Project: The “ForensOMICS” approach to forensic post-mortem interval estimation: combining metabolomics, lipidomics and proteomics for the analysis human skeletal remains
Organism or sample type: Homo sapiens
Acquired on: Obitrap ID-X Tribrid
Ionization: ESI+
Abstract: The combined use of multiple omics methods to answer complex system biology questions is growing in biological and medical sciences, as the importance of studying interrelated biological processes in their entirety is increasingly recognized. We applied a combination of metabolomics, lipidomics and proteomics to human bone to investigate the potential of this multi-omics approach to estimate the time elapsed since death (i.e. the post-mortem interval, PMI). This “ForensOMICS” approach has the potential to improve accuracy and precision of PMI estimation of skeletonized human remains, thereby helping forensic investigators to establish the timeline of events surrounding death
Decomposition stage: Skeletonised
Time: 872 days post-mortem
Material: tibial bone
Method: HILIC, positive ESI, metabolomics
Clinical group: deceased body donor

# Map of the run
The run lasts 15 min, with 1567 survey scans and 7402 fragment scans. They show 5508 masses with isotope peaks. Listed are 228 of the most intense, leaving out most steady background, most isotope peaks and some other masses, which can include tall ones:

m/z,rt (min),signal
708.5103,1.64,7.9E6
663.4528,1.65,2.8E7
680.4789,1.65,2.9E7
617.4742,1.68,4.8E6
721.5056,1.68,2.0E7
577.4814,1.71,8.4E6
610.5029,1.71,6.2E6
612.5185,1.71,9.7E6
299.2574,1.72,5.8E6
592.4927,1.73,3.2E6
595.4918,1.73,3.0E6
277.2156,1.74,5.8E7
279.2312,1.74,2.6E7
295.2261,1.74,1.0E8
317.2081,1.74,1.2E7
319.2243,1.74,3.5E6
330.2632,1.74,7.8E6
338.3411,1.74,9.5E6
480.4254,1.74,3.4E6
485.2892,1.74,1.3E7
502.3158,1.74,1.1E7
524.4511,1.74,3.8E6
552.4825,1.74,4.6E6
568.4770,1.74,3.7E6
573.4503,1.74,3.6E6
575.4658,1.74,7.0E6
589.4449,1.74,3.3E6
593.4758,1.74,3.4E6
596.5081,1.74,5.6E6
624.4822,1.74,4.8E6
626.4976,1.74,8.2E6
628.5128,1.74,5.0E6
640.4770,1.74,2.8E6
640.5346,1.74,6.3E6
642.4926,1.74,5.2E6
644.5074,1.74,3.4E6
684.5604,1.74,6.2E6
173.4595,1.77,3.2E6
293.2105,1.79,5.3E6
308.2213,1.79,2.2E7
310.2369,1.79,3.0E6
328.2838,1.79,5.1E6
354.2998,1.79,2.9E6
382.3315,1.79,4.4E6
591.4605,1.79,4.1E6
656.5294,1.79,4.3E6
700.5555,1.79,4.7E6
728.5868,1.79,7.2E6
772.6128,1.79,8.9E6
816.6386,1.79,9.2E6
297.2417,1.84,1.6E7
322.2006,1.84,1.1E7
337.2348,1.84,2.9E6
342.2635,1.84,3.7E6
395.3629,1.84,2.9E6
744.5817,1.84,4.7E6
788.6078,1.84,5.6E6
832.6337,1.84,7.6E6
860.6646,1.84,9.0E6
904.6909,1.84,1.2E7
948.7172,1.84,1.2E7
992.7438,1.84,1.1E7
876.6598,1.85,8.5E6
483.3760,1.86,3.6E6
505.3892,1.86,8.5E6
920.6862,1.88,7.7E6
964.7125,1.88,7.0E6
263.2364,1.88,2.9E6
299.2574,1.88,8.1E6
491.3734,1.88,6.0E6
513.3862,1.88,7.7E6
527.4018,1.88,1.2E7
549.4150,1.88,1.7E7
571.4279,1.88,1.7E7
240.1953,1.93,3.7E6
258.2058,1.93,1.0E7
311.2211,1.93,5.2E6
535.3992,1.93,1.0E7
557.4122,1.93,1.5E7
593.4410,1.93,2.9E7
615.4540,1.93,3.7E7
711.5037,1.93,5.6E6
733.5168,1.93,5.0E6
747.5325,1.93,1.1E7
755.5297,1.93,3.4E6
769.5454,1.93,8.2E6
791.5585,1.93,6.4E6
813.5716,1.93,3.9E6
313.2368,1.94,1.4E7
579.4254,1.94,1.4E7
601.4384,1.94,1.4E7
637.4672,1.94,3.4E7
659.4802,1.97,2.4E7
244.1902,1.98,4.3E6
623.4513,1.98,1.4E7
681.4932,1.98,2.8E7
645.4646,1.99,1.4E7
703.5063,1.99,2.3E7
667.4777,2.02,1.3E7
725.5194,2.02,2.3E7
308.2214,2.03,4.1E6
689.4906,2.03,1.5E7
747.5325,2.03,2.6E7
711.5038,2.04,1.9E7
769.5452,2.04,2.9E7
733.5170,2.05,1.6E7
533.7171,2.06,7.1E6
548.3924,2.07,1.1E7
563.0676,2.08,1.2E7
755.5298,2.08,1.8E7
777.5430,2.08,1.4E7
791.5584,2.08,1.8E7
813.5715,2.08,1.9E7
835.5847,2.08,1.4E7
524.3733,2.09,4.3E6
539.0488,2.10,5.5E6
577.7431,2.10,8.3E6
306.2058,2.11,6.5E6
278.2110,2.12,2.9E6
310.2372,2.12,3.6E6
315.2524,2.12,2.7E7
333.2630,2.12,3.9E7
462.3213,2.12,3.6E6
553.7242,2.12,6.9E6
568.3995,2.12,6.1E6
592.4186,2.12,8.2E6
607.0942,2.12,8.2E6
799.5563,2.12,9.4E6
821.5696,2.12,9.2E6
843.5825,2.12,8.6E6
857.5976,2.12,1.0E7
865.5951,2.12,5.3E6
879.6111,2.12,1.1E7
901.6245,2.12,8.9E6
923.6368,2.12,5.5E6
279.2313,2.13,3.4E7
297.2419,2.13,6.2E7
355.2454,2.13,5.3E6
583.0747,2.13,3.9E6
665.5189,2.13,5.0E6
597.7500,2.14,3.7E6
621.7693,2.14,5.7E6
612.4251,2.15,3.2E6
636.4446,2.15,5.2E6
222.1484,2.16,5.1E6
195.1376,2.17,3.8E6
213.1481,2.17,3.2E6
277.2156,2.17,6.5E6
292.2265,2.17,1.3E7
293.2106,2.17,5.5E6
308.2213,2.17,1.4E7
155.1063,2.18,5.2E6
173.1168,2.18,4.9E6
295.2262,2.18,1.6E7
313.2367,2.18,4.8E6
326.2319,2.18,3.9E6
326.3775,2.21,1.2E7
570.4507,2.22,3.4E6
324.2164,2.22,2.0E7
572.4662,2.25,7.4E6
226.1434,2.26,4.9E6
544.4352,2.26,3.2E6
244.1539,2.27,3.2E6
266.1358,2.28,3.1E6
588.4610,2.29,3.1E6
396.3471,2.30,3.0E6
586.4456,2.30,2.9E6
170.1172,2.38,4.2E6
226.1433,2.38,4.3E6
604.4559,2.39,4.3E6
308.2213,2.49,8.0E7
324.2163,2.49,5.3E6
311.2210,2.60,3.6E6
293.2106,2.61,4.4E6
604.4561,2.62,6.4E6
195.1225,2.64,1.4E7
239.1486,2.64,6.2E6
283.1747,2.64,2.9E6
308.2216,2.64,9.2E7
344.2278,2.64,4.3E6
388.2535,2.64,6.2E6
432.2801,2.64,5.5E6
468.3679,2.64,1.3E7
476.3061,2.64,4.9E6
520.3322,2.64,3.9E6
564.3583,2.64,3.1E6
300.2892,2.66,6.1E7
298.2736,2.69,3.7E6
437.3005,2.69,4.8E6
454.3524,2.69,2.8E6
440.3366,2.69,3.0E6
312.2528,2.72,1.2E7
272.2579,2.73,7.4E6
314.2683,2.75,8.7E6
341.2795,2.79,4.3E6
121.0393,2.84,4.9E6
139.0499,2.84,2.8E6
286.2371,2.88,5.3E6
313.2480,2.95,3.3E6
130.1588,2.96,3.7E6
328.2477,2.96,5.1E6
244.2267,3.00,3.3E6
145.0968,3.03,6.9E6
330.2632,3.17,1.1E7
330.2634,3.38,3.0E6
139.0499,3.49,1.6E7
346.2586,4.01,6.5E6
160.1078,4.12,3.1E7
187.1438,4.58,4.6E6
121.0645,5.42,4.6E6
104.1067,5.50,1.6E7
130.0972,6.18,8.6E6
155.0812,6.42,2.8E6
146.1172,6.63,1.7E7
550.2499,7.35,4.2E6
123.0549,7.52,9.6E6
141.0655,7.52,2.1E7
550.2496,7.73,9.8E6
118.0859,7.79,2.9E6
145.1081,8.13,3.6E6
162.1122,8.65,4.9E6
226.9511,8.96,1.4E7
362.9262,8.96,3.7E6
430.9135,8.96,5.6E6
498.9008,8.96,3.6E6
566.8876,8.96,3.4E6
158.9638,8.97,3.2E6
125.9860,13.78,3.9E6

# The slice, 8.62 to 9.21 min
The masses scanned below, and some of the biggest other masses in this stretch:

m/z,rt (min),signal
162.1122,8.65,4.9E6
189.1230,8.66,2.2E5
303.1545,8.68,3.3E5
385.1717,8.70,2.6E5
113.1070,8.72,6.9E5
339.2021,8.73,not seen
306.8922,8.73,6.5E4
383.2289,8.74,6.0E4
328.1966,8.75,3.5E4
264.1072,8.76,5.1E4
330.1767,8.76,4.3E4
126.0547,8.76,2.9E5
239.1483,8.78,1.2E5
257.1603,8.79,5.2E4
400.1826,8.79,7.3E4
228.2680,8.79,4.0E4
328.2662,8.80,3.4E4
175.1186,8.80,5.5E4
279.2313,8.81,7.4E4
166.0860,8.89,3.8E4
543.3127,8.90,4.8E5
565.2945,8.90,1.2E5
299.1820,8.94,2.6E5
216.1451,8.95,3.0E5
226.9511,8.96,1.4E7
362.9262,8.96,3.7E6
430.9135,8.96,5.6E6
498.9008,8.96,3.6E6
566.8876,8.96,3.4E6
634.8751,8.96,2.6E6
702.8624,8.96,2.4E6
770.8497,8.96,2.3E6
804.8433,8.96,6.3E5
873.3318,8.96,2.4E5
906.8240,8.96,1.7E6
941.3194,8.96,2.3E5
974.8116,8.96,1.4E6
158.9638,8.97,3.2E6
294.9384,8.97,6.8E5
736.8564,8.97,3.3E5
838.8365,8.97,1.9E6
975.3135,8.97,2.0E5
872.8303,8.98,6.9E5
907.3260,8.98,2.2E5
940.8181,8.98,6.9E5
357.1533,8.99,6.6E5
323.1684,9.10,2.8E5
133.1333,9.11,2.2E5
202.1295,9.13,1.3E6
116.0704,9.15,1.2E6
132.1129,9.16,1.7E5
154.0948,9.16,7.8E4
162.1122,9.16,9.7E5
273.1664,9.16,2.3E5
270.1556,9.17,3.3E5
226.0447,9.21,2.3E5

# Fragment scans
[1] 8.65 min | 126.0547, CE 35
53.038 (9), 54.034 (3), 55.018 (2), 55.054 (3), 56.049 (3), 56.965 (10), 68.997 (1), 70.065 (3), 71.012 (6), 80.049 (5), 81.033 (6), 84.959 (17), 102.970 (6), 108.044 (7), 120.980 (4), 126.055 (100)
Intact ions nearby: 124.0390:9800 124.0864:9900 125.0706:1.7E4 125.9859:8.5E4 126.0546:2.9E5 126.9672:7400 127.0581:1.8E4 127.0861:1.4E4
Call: Ion C6H8NO2+, likely [M+H]+ of C6H7NO2; structure open.
Possible structures for C6H7NO2 [M+H]+ (probability):
- 7-methyl-4H-1,4-oxazepin-5-one, CC1=CC(=O)NC=CO1, p=0.09
- 2-methyl-4H-1,4-oxazepin-5-one, CC1=CNC(=O)C=CO1, p=0.06
- Cc1occc(=O)c1N (in silico), p=0.04
- 2-methyl-1,4-oxazepin-6-ol, CC1=CN=CC(O)=CO1, p=0.03
- Cc1c(N)occc1=O (in silico), p=0.03
- other, p=0.75
Peaks:
- 53.038 = C4H5+ loss of C2H3NO2
- 54.034 = C3H4N+ loss of C3H4O2
- 55.018 = C3H3O+ loss of C3H5NO
- 55.054 = C4H7+ loss of C2HNO2
- 56.049 = C3H6N+ loss of C3H2O2
- 68.997 = C3HO2+ loss of C3H7N
- 70.065 = C4H8N+ loss of C2O2
- 71.012 = C3H3O2+ loss of C3H5N
- 80.049 = C5H6N+ loss of CH2O2
- 81.033 = C5H5O+ loss of CH3NO
- 108.044 = C6H6NO+ loss of H2O
- 126.055 = C6H8NO2+ precursor

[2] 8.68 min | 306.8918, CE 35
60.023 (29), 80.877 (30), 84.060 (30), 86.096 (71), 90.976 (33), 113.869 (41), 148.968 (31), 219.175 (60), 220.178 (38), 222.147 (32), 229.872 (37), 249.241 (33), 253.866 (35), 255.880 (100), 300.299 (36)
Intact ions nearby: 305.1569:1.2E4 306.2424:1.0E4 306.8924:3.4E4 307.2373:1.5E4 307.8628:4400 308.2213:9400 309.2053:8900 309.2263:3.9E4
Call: Likely inorganic or metal-containing ion. This scan alone may not settle the call.

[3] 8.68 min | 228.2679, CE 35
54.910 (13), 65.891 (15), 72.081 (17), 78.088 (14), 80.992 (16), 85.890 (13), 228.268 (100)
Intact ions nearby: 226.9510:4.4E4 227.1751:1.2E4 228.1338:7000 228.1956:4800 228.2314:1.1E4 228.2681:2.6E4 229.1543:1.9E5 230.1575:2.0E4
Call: Ion formula C15H34N+; adduct and structure open. This scan alone may not settle the call.

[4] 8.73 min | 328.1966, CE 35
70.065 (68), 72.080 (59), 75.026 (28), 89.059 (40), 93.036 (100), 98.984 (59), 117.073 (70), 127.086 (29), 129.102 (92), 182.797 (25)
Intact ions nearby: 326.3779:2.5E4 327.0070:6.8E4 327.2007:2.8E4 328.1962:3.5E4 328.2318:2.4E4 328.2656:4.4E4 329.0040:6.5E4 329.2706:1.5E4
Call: Best ion formula, uncertain: C14H26N5O4+. The spectrum may be mixed.
Peaks:
- 70.065 = C4H8N+
- 72.080 = C4H10N+
- 127.086 = C6H11N2O+
- 129.102 = C6H13N2O+

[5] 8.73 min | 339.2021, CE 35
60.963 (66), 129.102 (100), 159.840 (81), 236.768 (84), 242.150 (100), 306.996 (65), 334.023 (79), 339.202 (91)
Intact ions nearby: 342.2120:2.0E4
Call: Ion formula C16H27N4O4+; adduct and structure open. This scan alone may not settle the call. Some main peaks are unassigned, so the spectrum may be mixed.

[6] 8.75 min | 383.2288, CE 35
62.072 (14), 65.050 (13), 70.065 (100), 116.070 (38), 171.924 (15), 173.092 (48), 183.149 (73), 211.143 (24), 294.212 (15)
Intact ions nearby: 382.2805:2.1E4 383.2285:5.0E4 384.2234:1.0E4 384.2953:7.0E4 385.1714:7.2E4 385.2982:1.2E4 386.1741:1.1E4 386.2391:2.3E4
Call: Ion C18H31N4O5+, likely [M+H]+ of C18H30N4O5; structure open. Class: Polypeptides.
Possible structures for C18H30N4O5 [M+H]+ (probability):
- CCC(C)C(NC(=O)C1CCCN1)C(=O)NCC(=O)N1CCCC1C(=O)O (in silico), p=0.07
- CC(C)CC(NC(=O)C1CCCN1)C(=O)NCC(=O)N1CCCC1C(=O)O (in silico), p=0.06
- other, p=0.87
Peaks:
- 70.065 = C4H8N+
- 116.070 = C5H10NO2+
- 173.092 = C7H13N2O3+
- 183.149 = C10H19N2O+
- 211.143 = C11H19N2O2+

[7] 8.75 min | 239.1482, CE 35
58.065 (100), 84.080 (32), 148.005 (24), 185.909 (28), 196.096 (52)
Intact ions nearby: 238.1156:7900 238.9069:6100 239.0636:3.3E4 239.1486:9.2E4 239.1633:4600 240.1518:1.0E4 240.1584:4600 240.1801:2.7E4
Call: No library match. No formula scored well.

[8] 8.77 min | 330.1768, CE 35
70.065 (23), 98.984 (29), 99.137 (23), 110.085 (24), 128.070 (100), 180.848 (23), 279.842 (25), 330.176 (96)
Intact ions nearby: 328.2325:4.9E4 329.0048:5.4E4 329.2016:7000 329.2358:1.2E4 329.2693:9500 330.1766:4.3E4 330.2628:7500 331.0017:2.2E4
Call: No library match. No formula scored well.

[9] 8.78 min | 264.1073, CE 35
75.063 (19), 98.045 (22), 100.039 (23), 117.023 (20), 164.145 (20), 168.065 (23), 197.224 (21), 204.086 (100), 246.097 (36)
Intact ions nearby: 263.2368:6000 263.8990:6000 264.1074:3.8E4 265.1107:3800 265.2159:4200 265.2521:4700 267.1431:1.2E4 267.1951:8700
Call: Best ion formula, uncertain: C10H18NO7+.
Peaks:
- 100.039 = C4H6NO2+
- 168.065 = C8H10NO3+
- 204.086 = C8H14NO5+ loss of C2H4O2
- 246.097 = C10H16NO6+ loss of H2O

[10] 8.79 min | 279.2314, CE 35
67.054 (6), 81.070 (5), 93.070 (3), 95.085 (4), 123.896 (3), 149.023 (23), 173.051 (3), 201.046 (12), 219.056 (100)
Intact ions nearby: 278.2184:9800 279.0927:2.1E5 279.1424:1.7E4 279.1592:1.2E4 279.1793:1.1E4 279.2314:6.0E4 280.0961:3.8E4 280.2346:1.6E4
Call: Ion formula C18H31O2+; adduct and structure open. Another ion of the same compound would help confirm this. The spectrum may be mixed.

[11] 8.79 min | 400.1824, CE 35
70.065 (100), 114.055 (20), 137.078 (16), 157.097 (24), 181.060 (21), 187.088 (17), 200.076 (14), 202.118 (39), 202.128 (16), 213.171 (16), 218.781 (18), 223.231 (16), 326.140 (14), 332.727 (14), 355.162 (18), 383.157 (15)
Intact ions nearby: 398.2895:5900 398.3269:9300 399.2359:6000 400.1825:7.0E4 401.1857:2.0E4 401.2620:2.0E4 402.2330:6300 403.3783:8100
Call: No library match. No formula scored well.

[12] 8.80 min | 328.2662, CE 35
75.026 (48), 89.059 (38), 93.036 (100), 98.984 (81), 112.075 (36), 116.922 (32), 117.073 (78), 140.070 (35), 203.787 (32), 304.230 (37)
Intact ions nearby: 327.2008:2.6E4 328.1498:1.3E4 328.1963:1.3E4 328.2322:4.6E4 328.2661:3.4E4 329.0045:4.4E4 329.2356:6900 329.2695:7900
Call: Best ion formula, uncertain: C19H38NOS+. Another ion of the same compound would help confirm this. The spectrum may be mixed.
Peaks:
- 75.026 = C3H7S+
- 93.036 = C3H9OS+
- 112.075 = C6H10NO+
- 117.073 = C6H13S+

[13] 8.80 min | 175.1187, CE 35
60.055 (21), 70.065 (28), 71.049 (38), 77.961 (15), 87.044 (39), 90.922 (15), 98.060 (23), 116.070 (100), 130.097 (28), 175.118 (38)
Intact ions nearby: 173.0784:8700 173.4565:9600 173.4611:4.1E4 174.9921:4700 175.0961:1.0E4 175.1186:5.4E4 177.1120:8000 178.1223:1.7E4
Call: Tentatively Arginine, NC(N)=NCCCC(N)C(=O)O (C6H14N4O2, [M+H]+).
Possible structures for C6H14N4O2 [M+H]+ (probability):
- Arginine, NC(N)=NCCCC(N)C(=O)O, p=0.57
- 5-amino-5-(diaminomethylideneamino)pentanoic acid, NC(N)=NC(N)CCCC(=O)O, p=0.04
- other, p=0.39
Peaks:
- 70.065 = C4H8N+
- 71.049 = C4H7O+
- 87.044 = C4H7O2+ loss of C2H8N4
- 98.060 = C5H8NO+ loss of CH7N3O
- 116.070 = C5H10NO2+ loss of CH5N3
- 130.097 = C5H12N3O+ loss of CH3NO
- 175.118 = C6H15N4O2+ precursor

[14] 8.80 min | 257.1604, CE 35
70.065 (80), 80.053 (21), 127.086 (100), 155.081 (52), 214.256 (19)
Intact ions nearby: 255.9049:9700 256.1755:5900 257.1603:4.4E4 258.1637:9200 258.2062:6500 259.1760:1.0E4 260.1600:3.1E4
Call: Best ion formula, uncertain: C11H21N4O3+. Class: Carboxylic acids and derivatives.
Possible structures for C11H20N4O3 [M+H]+ (probability):
- NCC(=O)N1CCCC1C(=O)NCCCC(N)=O (in silico), p=0.13
- other, p=0.87
Peaks:
- 70.065 = C4H8N+
- 127.086 = C6H11N2O+
- 155.081 = C7H11N2O2+

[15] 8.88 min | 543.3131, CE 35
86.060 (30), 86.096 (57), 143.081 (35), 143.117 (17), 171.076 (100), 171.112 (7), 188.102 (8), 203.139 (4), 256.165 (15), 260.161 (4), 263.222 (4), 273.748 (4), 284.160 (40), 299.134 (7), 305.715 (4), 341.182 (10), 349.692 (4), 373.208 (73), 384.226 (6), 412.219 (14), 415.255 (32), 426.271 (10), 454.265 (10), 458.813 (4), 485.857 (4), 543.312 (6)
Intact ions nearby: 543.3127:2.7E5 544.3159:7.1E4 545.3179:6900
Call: Ion C24H43N6O8+, likely [M+H]+ of C24H42N6O8; structure open. Class: Carboxylic acids and derivatives.
Peaks:
- 86.060 = C4H8NO+
- 86.096 = C5H12N+
- 143.081 = C6H11N2O2+
- 143.117 = C7H15N2O+
- 171.076 = C7H11N2O3+
- 171.112 = C8H15N2O2+
- 188.102 = C7H14N3O3+
- 203.139 = C9H19N2O3+
- 256.165 = C12H22N3O3+
- 284.160 = C13H22N3O4+
- 299.134 = C12H19N4O5+
- 373.208 = C18H31NO7+•
- 384.226 = C22H30N3O3+
- 426.271 = C20H36N5O5+
- 543.312 = C24H43N6O8+ precursor

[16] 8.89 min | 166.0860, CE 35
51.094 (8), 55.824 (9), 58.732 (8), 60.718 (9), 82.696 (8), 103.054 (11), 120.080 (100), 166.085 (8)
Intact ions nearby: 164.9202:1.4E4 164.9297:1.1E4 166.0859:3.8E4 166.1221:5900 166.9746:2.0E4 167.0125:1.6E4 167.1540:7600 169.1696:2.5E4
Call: Ion formula C9H12NO2+; adduct and structure open. Possibly formed in the source.
Peaks:
- 103.054 = C8H7+ loss of CH5NO2
- 120.080 = C8H10N+ loss of CH2O2
- 166.085 = C9H12NO2+ precursor

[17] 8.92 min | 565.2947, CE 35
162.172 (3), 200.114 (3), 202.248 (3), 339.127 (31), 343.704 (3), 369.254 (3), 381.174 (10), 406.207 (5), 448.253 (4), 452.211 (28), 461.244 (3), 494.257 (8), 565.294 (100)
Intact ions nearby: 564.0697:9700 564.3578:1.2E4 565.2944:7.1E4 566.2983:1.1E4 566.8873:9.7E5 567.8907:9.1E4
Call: Appears at about the same time as scan 15, and the two masses fit one molecule, C24H42N6O8, as [M+H]+ there and [M+Na]+ here. The ion is then C24H42N6NaO8+.
Peaks:
- 162.172 = C6H20N5+
- 200.114 = C7H14N5O2+
- 339.127 = C12H20N4NaO6+
- 406.207 = C19H28N5O5+
- 494.257 = C21H37N5NaO7+ loss of C3H5NO
- 565.294 = C24H42N6NaO8+ precursor

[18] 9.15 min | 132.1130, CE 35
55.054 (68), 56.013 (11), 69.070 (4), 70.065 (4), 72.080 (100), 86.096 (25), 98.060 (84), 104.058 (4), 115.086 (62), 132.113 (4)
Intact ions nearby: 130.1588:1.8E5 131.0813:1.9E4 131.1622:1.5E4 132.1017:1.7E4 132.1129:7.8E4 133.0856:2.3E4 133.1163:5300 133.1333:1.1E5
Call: Tentatively N-carbamoylputrescine, NCCCCNC(N)=O (C5H13N3O, [M+H]+).
Possible structures for C5H13N3O [M+H]+ (probability):
- N-carbamoylputrescine, NCCCCNC(N)=O, p=0.69
- other, p=0.31
Peaks:
- 55.054 = C4H7+ loss of CH7N3O
- 56.013 = C2H2NO+
- 70.065 = C4H8N+ loss of CH6N2O
- 72.080 = C4H10N+ loss of CH4N2O
- 115.086 = C5H11N2O+ loss of NH3
- 132.113 = C5H14N3O+ precursor

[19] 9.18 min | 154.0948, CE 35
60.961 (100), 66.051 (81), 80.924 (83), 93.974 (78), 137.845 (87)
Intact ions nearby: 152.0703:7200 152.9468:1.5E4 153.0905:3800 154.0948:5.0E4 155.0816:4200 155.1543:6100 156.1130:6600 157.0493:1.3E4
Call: Elutes with scan 18, and together they fit one molecule, C5H13N3O, as [M+H]+ there and [M+Na]+ here. So this ion is probably C5H13N3NaO+.

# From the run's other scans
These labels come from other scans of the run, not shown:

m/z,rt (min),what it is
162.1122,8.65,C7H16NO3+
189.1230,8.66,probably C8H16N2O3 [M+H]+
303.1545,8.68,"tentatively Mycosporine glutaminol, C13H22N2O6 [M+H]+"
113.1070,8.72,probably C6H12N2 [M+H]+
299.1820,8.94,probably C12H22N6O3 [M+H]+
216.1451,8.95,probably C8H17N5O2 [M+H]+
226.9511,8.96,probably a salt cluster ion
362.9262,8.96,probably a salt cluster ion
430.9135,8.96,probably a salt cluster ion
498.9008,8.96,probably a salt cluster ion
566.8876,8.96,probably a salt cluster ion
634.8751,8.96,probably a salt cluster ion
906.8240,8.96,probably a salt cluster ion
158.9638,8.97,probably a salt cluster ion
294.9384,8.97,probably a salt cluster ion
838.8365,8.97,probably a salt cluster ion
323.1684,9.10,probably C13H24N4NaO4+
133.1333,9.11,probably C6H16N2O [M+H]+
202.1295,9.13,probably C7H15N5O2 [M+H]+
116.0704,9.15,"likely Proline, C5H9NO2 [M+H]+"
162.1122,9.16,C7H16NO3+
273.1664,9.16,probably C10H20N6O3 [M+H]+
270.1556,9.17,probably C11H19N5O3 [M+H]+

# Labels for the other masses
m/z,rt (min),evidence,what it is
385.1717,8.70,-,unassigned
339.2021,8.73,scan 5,"probably C16H27N4O4+ (the spectrum may be mixed) (not in the survey scan, so doubtful)"
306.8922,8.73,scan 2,probably an inorganic or metal-containing ion
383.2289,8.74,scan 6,probably C18H30N4O5 [M+H]+
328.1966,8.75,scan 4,tentatively C14H26N5O4+ (the spectrum may be mixed)
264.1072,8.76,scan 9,tentatively C10H18NO7+
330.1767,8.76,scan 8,unassigned
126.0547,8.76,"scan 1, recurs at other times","probably C6H7NO2 [M+H]+ (perhaps background, or a peak's tail)"
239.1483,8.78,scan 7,unassigned
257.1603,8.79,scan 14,tentatively C11H21N4O3+
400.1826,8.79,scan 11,unassigned
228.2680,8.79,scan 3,probably C15H34N+
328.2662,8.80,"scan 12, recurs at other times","tentatively C19H38NOS+ (the spectrum may be mixed) (perhaps background, or a peak's tail)"
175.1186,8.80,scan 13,"tentatively Arginine, C6H14N4O2 [M+H]+"
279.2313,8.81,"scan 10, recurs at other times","probably C18H31O2+ (the spectrum may be mixed) (perhaps background, or a peak's tail)"
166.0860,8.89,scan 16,probably C9H12NO2+
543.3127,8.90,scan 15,probably C24H42N6O8 [M+H]+
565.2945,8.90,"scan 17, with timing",probably [M+Na]+ of the molecule that gives 543.3127 (C24H42N6O8)
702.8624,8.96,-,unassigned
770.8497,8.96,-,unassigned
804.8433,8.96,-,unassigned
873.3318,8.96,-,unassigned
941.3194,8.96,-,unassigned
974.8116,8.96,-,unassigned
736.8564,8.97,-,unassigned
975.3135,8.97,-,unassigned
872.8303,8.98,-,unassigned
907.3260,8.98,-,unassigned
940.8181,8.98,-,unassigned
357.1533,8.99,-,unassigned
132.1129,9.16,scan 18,"tentatively N-carbamoylputrescine, C5H13N3O [M+H]+"
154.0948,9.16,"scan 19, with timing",probably [M+Na]+ of the molecule that gives 132.1129 (tentatively N-carbamoylputrescine)
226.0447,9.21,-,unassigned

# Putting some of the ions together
- At 8.90 min, 2 masses probably come from one molecule, C24H42N6O8: 543.3127 [M+H]+ and 565.2945 [M+Na]+.
- At 9.16 min, 2 masses probably come from one molecule, tentatively N-carbamoylputrescine (C5H13N3O): 132.1129 [M+H]+ and 154.0948 [M+Na]+.